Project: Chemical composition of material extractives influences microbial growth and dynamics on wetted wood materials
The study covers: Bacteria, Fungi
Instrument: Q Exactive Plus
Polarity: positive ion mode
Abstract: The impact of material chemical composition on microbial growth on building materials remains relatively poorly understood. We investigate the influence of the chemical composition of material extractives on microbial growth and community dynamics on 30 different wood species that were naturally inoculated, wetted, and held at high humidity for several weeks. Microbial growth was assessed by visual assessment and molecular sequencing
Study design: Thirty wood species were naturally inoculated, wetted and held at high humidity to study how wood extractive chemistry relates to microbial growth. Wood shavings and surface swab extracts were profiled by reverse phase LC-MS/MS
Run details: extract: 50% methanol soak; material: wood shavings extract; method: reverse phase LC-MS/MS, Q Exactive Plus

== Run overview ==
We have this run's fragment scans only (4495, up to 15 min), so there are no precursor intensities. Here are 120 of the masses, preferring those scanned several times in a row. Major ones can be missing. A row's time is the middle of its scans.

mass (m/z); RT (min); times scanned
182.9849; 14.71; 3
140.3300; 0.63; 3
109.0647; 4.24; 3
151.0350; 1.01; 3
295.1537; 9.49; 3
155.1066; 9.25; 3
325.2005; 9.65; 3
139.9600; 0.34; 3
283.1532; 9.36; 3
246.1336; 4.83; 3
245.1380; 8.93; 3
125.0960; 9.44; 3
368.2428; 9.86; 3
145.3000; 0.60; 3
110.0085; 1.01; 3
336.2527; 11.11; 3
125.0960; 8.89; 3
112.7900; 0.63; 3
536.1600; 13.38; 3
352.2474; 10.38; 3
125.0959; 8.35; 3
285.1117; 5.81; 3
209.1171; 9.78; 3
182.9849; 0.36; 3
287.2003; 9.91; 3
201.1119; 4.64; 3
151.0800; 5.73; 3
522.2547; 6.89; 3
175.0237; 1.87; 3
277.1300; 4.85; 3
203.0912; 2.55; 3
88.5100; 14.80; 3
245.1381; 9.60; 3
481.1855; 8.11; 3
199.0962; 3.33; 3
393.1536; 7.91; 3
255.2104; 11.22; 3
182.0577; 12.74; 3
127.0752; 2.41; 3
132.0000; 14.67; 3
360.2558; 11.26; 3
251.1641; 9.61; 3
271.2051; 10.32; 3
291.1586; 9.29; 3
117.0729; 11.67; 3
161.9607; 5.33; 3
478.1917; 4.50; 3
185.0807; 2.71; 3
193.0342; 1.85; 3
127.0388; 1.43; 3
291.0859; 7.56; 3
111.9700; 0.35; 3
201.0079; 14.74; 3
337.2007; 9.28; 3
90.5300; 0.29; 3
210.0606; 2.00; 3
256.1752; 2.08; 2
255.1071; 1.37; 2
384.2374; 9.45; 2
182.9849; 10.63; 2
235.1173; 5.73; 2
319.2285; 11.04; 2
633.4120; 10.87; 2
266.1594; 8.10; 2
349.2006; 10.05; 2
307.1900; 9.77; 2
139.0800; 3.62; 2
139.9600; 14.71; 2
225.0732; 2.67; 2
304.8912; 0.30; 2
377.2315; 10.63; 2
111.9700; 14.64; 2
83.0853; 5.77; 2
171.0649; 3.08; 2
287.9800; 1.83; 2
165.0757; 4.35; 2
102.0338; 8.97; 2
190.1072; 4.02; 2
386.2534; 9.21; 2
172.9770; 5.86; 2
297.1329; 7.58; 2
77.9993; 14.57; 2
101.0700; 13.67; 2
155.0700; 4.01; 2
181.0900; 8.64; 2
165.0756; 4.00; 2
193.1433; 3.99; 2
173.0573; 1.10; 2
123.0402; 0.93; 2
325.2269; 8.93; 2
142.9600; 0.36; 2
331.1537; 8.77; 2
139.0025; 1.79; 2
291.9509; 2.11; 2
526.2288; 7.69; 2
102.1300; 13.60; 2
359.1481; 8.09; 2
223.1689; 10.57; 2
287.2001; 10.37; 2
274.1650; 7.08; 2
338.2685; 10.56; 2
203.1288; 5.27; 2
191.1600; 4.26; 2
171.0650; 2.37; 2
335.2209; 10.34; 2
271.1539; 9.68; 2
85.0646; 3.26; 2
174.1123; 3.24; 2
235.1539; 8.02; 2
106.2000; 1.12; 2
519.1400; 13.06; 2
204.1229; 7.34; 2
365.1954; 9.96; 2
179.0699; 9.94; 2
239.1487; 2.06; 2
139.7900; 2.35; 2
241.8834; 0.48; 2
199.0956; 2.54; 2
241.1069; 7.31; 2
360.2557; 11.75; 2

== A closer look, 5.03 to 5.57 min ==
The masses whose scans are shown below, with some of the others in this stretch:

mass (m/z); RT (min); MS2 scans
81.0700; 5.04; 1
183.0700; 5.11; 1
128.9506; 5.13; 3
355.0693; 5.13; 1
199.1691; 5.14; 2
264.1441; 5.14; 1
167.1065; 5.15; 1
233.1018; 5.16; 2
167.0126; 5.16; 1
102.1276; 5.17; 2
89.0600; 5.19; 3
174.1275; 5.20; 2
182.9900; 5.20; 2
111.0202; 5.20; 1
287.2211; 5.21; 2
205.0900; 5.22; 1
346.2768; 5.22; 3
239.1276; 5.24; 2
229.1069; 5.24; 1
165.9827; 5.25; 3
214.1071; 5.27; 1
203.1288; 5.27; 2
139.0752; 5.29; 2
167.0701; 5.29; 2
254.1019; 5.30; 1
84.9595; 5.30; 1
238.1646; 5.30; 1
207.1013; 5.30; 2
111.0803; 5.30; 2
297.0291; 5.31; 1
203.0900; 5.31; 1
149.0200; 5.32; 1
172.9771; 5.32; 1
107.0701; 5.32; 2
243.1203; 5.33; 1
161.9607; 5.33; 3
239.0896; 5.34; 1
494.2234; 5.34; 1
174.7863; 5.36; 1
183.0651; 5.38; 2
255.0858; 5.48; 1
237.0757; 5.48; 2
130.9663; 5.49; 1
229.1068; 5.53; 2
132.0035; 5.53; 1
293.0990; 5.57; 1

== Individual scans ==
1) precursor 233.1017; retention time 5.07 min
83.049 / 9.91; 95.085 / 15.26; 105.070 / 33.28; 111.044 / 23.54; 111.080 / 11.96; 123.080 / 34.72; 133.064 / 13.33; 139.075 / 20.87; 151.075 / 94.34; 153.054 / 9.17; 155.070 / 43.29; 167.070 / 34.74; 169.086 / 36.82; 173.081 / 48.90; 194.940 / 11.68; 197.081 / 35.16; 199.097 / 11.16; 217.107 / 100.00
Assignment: Ion C10H17O6+, likely [M+H]+ of C10H16O6; structure open. Estimated probability 0.90.
Peaks: m/z 83.049 C5H7O+; m/z 95.085 C7H11+; m/z 105.070 C8H9+; m/z 111.044 C6H7O2+; m/z 111.080 C7H11O+; m/z 123.080 C8H11O+; m/z 133.064 C9H9O+; m/z 139.075 C8H11O2+ (loss of C2H6O4); m/z 151.075 C9H11O2+; m/z 153.054 C8H9O3+; m/z 155.070 C8H11O3+ (loss of C2H6O3); m/z 167.070 C9H11O3+; m/z 169.086 C9H13O3+ (loss of CH2O2 + H2O); m/z 173.081 C8H13O4+ (loss of C2H4O2); m/z 197.081 C10H13O4+ (loss of 2 H2O)

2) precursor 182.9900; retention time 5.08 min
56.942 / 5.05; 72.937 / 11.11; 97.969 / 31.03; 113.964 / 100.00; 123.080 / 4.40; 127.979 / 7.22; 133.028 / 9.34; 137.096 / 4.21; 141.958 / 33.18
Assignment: Likely inorganic or metal-containing ion. Estimated probability 0.80.

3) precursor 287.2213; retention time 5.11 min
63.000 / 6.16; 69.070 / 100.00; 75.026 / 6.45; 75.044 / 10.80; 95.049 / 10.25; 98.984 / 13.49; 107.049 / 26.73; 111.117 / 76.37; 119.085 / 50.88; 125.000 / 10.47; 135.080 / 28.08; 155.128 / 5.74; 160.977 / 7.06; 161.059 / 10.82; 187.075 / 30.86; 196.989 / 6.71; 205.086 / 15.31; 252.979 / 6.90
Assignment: Tentatively 2,2,4-Trimethyl-1,3-pentadienol diisobutyrate, CC(C)C(=O)OCC(C)(C)C(OC(=O)C(C)C)C(C)C or a related isomer (C16H30O4, [M+H]+). Estimated probability 0.69.
Candidates for C16H30O4 [M+H]+, with the chance of each: 2,2,4-Trimethyl-1,3-pentadienol diisobutyrate, CC(C)C(=O)OCC(C)(C)C(OC(=O)C(C)C)C(C)C 39%; something else 61%
Peaks: m/z 69.070 C5H9+; m/z 75.044 C3H7O2+; m/z 95.049 C6H7O+; m/z 107.049 C7H7O+; m/z 111.117 C8H15+; m/z 119.085 C9H11+; m/z 135.080 C9H11O+

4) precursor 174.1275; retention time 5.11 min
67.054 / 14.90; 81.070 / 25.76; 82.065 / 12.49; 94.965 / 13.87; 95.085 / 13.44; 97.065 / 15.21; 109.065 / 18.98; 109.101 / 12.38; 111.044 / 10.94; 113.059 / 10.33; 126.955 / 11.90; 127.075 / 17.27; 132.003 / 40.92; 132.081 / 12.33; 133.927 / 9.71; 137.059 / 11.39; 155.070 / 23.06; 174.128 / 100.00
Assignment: Ion formula probably C12H16N+.

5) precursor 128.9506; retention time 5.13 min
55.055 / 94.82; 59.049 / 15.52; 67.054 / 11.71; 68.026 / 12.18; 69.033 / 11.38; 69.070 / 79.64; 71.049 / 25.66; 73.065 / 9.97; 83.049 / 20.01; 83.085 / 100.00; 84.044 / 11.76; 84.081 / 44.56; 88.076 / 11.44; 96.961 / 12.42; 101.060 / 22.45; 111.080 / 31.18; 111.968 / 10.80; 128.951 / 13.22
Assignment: No formula scored well. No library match.

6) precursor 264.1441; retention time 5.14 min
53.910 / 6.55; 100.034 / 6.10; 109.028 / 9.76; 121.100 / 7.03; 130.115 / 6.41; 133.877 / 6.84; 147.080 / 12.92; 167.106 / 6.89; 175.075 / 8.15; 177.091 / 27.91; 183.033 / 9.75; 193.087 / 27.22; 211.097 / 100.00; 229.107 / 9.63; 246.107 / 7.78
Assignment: Ion formula probably C11H22NO6+. Estimated probability 0.65.
Peaks: m/z 109.028 C6H5O2+; m/z 121.100 C9H13+; m/z 147.080 C10H11O+; m/z 167.106 C10H15O2+; m/z 175.075 C11H11O2+; m/z 193.087 C11H13O3+; m/z 211.097 C11H15O4+ (loss of 2 H2O + NH3); m/z 229.107 C11H17O5+ (loss of H2O + NH3)

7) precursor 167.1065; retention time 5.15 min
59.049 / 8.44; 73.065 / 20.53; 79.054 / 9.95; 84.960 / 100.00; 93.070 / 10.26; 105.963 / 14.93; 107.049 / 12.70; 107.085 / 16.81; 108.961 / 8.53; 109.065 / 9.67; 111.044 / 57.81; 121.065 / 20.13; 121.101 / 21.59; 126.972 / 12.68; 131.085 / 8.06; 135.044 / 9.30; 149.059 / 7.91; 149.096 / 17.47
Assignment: Ion formula probably C10H15O2+. Possibly formed in the source. Estimated probability 0.87.
Peaks: m/z 59.049 C3H7O+; m/z 73.065 C4H9O+ (loss of C6H6O); m/z 79.054 C6H7+ (loss of C4H8O2); m/z 93.070 C7H9+ (loss of C3H6O2); m/z 107.049 C7H7O+ (loss of C3H8O); m/z 107.085 C8H11+ (loss of C2H4O2); m/z 109.065 C7H9O+ (loss of C3H6O); m/z 111.044 C6H7O2+ (loss of C4H8); m/z 121.065 C8H9O+ (loss of C2H6O); m/z 121.101 C9H13+ (loss of CH2O2); m/z 131.085 C10H11+ (loss of 2 H2O); m/z 149.096 C10H13O+ (loss of H2O)

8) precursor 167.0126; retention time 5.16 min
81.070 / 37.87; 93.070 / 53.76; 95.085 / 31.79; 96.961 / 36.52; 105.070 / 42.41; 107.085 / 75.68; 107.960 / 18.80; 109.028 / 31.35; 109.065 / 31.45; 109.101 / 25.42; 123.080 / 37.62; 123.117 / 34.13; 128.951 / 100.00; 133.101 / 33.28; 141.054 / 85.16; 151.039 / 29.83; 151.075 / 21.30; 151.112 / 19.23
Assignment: No formula scored well. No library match.

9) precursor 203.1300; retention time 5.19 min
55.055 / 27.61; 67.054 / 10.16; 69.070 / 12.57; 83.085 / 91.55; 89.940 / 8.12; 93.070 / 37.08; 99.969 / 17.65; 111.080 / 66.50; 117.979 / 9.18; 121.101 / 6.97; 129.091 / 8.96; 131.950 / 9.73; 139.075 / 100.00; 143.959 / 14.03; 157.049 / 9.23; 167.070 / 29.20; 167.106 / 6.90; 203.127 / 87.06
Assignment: The ion is C10H19O4+. Estimated probability 0.91.
Peaks: m/z 55.055 C4H7+; m/z 67.054 C5H7+; m/z 69.070 C5H9+; m/z 83.085 C6H11+; m/z 93.070 C7H9+; m/z 111.080 C7H11O+ (loss of C3H8O3); m/z 121.101 C9H13+; m/z 129.091 C7H13O2+ (loss of C3H6O2); m/z 139.075 C8H11O2+; m/z 167.106 C10H15O2+ (loss of 2 H2O); m/z 203.127 C10H19O4+ (precursor)

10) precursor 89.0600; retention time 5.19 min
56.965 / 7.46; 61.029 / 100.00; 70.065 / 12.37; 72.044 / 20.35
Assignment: Mass differences fit C2H4 to 61.029. By mass alone: 61.029 C2H5O2+. No formula scored well. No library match.

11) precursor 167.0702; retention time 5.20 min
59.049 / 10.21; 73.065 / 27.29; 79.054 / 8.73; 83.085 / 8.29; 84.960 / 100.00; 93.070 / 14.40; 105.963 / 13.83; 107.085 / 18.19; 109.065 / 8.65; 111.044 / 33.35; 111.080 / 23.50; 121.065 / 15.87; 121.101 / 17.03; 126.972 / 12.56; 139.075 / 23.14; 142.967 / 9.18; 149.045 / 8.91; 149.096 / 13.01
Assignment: Ion C9H11O3+, likely [M+H]+ of C9H10O3; structure open.

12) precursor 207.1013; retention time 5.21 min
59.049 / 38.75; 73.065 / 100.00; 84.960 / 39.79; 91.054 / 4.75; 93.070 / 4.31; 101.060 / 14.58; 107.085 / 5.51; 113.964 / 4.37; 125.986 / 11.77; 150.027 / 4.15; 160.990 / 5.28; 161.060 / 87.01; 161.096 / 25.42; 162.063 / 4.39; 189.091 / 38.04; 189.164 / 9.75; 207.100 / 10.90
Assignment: Ion C12H15O3+, likely [M+H]+ of C12H14O3; structure open. Estimated probability 0.96. Likely class: Benzofurans.
Candidates for C12H14O3 [M+H]+, with the chance of each: 1-(7-methoxy-1-benzofuran-5-yl)propan-2-ol, COc1cc(CC(C)O)cc2ccoc12 18%; COc1cc(CCCO)cc2ccoc12 12%; something else 70%
Peaks: m/z 59.049 C3H7O+; m/z 73.065 C4H9O+; m/z 91.054 C7H7+; m/z 93.070 C7H9+; m/z 101.060 C5H9O2+; m/z 107.085 C8H11+; m/z 161.060 C10H9O2+ (loss of C2H6O); m/z 161.096 C11H13O+ (loss of CH2O2); m/z 189.091 C12H13O2+ (loss of H2O); m/z 207.100 C12H15O3+ (precursor)

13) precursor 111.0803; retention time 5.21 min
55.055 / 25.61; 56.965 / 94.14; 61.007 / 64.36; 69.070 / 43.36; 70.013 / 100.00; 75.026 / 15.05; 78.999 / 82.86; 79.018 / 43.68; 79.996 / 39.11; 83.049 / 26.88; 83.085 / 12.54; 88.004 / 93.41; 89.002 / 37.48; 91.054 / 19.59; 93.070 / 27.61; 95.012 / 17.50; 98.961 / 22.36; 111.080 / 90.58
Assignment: Ion C7H11O+, likely [M+H]+ of C7H10O; structure open. Much of the strong signal is not assigned to this ion.

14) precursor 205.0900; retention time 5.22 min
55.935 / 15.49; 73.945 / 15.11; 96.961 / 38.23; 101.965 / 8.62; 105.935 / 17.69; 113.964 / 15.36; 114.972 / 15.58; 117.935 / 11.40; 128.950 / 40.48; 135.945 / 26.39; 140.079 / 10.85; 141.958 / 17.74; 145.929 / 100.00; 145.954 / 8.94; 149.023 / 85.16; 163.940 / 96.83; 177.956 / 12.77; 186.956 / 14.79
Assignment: No formula scored well. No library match.

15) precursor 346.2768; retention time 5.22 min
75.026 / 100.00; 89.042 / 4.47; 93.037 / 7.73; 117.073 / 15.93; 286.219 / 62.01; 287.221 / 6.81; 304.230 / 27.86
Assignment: Mass differences fit C3H6 to 304.230. Ranked ion formulas (unconfirmed): C19H40NO2S+, score 0.22. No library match.

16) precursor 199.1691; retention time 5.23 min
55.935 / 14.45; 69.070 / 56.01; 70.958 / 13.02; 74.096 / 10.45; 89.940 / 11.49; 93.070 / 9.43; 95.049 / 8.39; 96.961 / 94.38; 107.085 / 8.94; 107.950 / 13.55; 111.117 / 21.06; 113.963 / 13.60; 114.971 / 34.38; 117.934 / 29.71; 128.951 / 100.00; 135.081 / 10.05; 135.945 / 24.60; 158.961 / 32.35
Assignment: Ion C12H23O2+, likely [M+H]+ of C12H22O2; structure open. Much of the strong signal is not assigned to this ion.

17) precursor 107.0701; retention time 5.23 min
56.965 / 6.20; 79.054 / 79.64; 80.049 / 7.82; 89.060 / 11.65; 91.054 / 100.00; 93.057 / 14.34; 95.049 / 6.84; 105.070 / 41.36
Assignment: The ion is C4H11O3+. A better scan would help confirm this. Much of the strong signal is not assigned to this ion.

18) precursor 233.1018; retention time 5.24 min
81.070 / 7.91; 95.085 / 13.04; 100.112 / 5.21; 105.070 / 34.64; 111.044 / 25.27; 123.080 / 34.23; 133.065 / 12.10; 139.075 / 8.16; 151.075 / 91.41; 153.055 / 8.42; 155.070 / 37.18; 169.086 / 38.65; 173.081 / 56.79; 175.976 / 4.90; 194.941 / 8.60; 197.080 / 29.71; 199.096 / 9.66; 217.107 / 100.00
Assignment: Ion C10H17O6+, likely [M+H]+ of C10H16O6; structure open. Estimated probability 0.91.
Peaks: m/z 81.070 C6H9+; m/z 95.085 C7H11+; m/z 105.070 C8H9+; m/z 111.044 C6H7O2+; m/z 123.080 C8H11O+; m/z 133.065 C9H9O+; m/z 139.075 C8H11O2+ (loss of C2H6O4); m/z 151.075 C9H11O2+; m/z 153.055 C8H9O3+; m/z 155.070 C8H11O3+ (loss of C2H6O3); m/z 169.086 C9H13O3+ (loss of CH2O2 + H2O); m/z 173.081 C8H13O4+ (loss of C2H4O2); m/z 197.080 C10H13O4+ (loss of 2 H2O)

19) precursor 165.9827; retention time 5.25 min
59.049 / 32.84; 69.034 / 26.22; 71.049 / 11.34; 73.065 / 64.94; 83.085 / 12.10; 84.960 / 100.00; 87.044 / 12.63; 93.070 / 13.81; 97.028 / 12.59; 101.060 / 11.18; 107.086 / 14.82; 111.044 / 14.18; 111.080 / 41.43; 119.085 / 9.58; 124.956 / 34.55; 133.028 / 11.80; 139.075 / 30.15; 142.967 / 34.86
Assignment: Likely inorganic or metal-containing ion. A better scan would help confirm this. Estimated probability 0.78.

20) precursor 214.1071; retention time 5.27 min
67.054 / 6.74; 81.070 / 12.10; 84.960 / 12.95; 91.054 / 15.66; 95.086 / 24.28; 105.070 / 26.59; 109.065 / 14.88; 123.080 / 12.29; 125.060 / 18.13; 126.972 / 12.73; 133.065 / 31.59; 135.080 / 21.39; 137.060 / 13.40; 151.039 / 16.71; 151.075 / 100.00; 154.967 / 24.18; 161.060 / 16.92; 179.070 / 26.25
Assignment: Ion C10H16NO4+, likely [M+NH4]+ of C10H12O4; structure open. Estimated probability 0.93.
Candidates for C10H12O4 [M+NH4]+, with the chance of each: CC1OC=C2C(=O)OCCC2C1C=O 10%; Cantharidin, CC12C(=O)OC(=O)C1(C)C1CCC2O1 8%; something else 82%
Peaks: m/z 67.054 C5H7+; m/z 81.070 C6H9+; m/z 91.054 C7H7+; m/z 95.086 C7H11+; m/z 105.070 C8H9+; m/z 109.065 C7H9O+; m/z 123.080 C8H11O+ (loss of C2H5NO3); m/z 125.060 C7H9O2+ (loss of C3H7NO2); m/z 133.065 C9H9O+; m/z 135.080 C9H11O+ (loss of CH5NO3); m/z 137.060 C8H9O2+ (loss of C2H7NO2); m/z 151.039 C8H7O3+; m/z 151.075 C9H11O2+ (loss of CH5NO2); m/z 161.060 C10H9O2+ (loss of 2 H2O + NH3); m/z 179.070 C10H11O3+ (loss of H2O + NH3)

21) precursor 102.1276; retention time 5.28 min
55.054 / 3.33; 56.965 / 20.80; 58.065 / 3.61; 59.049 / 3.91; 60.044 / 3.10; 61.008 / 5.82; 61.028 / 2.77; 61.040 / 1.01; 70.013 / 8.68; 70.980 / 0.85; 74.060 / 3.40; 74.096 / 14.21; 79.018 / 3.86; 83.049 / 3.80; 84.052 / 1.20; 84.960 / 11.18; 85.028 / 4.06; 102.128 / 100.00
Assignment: The ion is C6H16N+.

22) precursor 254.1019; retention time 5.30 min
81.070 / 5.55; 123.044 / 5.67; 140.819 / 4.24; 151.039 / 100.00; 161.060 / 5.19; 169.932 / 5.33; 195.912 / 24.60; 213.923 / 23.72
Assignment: The ion is C12H16NO5+. Estimated probability 0.96.
Peaks: m/z 81.070 C6H9+; m/z 123.044 C7H7O2+; m/z 151.039 C8H7O3+; m/z 161.060 C10H9O2+ (loss of C2H7NO3)

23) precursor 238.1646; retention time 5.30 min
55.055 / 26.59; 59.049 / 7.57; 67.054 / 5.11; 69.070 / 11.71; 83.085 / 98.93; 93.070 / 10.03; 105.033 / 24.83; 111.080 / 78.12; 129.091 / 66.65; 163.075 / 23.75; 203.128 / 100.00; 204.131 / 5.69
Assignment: Ion C10H24NO5+, likely [M+NH4]+ of C10H20O5; structure open. Estimated probability 0.99.
Candidates for C10H20O5 [M+NH4]+, with the chance of each: O=C(CCCCCCO)OCC(O)CO (in silico) 13%; something else 87%
Peaks: m/z 55.055 C4H7+; m/z 59.049 C3H7O+; m/z 67.054 C5H7+; m/z 69.070 C5H9+; m/z 83.085 C6H11+; m/z 93.070 C7H9+; m/z 105.033 C7H5O+; m/z 111.080 C7H11O+; m/z 129.091 C7H13O2+; m/z 203.128 C10H19O4+ (loss of H2O + NH3)

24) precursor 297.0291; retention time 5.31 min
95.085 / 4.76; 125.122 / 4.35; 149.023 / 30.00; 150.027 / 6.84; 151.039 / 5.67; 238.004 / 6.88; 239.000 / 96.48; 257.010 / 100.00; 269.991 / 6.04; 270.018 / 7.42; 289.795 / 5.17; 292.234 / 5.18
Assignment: Ranked ion formulas (unconfirmed): C10H9N4O5S+, score 0.22. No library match.

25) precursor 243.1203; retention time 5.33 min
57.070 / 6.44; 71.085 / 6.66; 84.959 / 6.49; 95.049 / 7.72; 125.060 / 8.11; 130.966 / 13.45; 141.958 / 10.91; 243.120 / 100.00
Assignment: Appears at about the same time as scan 23, and together they fit one molecule, C10H20O5, as [M+NH4]+ there and [M+Na]+ here. That would make the ion C10H20NaO5+.

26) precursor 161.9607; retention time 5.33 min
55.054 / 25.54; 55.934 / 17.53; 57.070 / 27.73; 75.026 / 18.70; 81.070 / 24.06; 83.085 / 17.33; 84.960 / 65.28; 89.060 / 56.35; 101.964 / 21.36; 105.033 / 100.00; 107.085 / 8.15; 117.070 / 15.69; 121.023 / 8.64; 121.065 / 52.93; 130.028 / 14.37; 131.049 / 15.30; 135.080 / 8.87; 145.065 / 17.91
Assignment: No formula scored well. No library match.

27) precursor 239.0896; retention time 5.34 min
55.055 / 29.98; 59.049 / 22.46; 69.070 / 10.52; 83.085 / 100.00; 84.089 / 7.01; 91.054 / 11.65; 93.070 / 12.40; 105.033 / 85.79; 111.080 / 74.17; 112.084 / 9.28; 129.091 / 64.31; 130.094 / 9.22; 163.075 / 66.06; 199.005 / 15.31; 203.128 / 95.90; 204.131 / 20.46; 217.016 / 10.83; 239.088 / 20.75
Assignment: By mass alone: 129.091 C7H13O2+, 111.080 C7H11O+, 93.070 C7H9+, 91.054 C7H7+, 83.085 C6H11+, 69.070 C5H9+, 59.049 C3H7O+, 55.055 C4H7+. No formula scored well. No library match.

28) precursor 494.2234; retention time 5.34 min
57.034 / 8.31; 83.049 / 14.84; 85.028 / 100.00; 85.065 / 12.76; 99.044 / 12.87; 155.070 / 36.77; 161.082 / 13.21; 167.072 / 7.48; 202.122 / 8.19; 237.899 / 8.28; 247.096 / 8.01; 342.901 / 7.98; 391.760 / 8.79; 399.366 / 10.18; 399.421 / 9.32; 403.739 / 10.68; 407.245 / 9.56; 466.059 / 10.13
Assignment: Ion C21H36NO12+, likely [M+NH4]+ of C21H32O12; structure open. Estimated probability 0.94. Likely class: Organooxygen compounds.
Peaks: m/z 57.034 C3H5O+; m/z 83.049 C5H7O+; m/z 85.028 C4H5O2+; m/z 85.065 C5H9O+; m/z 99.044 C5H7O2+; m/z 155.070 C8H11O3+; m/z 202.122 C13H16NO+; m/z 247.096 C14H15O4+

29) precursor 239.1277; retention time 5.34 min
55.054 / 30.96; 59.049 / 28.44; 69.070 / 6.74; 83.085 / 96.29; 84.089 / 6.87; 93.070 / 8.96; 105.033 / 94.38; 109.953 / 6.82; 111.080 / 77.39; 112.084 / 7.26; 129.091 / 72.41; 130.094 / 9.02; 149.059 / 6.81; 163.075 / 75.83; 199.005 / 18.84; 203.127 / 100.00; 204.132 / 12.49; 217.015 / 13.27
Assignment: Ion C13H19O4+, likely [M+H]+ of C13H18O4; structure open. Estimated probability 0.80.
Peaks: m/z 55.054 C4H7+; m/z 59.049 C3H7O+; m/z 69.070 C5H9+; m/z 83.085 C6H11+; m/z 93.070 C7H9+; m/z 105.033 C7H5O+; m/z 111.080 C7H11O+; m/z 129.091 C7H13O2+; m/z 149.059 C9H9O2+ (loss of C4H10O2); m/z 163.075 C10H11O2+ (loss of C3H8O2)

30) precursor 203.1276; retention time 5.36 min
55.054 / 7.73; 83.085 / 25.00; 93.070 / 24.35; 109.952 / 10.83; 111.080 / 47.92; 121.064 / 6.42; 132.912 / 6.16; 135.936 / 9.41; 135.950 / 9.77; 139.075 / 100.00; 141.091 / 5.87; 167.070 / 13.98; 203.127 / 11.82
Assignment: The ion is C10H19O4+. Possibly formed in the source. Estimated probability 1.00.
Peaks: m/z 55.054 C4H7+; m/z 83.085 C6H11+; m/z 93.070 C7H9+; m/z 111.080 C7H11O+ (loss of C3H8O3); m/z 121.064 C8H9O+; m/z 139.075 C8H11O2+; m/z 141.091 C8H13O2+ (loss of C2H6O2); m/z 203.127 C10H19O4+ (precursor)

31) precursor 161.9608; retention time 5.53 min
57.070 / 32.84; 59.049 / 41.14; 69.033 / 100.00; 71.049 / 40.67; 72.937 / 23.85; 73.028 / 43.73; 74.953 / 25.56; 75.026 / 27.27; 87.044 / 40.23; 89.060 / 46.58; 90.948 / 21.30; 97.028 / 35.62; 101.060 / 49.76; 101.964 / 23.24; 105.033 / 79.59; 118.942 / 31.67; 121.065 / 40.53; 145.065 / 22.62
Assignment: No formula scored well. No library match.

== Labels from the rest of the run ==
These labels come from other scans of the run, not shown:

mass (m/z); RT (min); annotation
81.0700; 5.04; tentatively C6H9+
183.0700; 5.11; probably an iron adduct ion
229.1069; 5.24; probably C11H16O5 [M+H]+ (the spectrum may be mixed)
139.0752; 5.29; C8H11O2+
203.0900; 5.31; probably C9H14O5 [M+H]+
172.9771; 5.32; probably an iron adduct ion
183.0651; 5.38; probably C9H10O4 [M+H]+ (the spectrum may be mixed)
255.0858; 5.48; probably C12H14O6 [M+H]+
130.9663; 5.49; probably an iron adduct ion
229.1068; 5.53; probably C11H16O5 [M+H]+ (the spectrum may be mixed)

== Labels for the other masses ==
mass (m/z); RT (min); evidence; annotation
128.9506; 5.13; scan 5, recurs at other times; no label (perhaps background, or a peak's tail)
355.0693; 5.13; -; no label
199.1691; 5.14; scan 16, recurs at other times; probably C12H22O2 [M+H]+ (the spectrum may be mixed) (perhaps background, or a peak's tail)
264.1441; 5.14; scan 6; tentatively C11H22NO6+
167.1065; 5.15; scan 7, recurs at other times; tentatively C10H15O2+ (perhaps background, or a peak's tail)
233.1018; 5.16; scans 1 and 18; probably C10H16O6 [M+H]+
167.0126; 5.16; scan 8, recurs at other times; no label (perhaps background, or a peak's tail)
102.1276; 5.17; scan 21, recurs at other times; probably C6H16N+ (perhaps background, or a peak's tail)
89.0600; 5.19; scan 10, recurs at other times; no label (perhaps background, or a peak's tail)
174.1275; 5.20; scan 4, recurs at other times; tentatively C12H16N+ (perhaps background, or a peak's tail)
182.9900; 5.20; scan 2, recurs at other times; probably an inorganic or metal-containing ion (perhaps background, or a peak's tail)
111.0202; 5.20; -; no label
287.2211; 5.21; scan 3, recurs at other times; tentatively 2,2,4-Trimethyl-1,3-pentadienol diisobutyrate or an isomer, C16H30O4 [M+H]+, usually a lab contaminant (perhaps background, or a peak's tail)
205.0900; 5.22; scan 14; no label
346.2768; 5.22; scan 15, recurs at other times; no label (perhaps background, or a peak's tail)
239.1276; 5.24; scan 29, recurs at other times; probably C13H18O4 [M+H]+ (perhaps background, or a peak's tail)
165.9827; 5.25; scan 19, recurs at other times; probably an inorganic or metal-containing ion (perhaps background, or a peak's tail)
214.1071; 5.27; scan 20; probably C10H12O4 [M+NH4]+
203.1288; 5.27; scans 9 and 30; C10H19O4+
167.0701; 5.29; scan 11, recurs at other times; probably C9H10O3 [M+H]+ (perhaps background, or a peak's tail)
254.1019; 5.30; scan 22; C12H16NO5+
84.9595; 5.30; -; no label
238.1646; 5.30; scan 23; probably C10H20O5 [M+NH4]+
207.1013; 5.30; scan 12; probably C12H14O3 [M+H]+
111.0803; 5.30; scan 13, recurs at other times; probably C7H10O [M+H]+ (the spectrum may be mixed) (perhaps background, or a peak's tail)
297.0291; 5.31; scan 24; no label
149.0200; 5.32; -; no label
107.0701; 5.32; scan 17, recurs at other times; probably C4H11O3+ (the spectrum may be mixed) (perhaps background, or a peak's tail)
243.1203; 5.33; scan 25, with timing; probably [M+Na]+ of the molecule that gives 238.1646 (C10H20O5)
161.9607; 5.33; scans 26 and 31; no label
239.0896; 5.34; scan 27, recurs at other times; no label (perhaps background, or a peak's tail)
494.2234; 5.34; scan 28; probably C21H32O12 [M+NH4]+
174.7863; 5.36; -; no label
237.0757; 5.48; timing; probably [M+H-H2O]+ of the molecule that gives 255.0858 (C12H14O6)
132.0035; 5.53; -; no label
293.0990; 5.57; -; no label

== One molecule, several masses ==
- At 5.30 min, 2 masses probably come from one molecule, C10H20O5: 238.1646 [M+NH4]+ and 243.1203 [M+Na]+.
- At 5.48 min, 2 masses probably come from one molecule, C12H14O6: 255.0858 [M+H]+ and 237.0757 [M+H-H2O]+.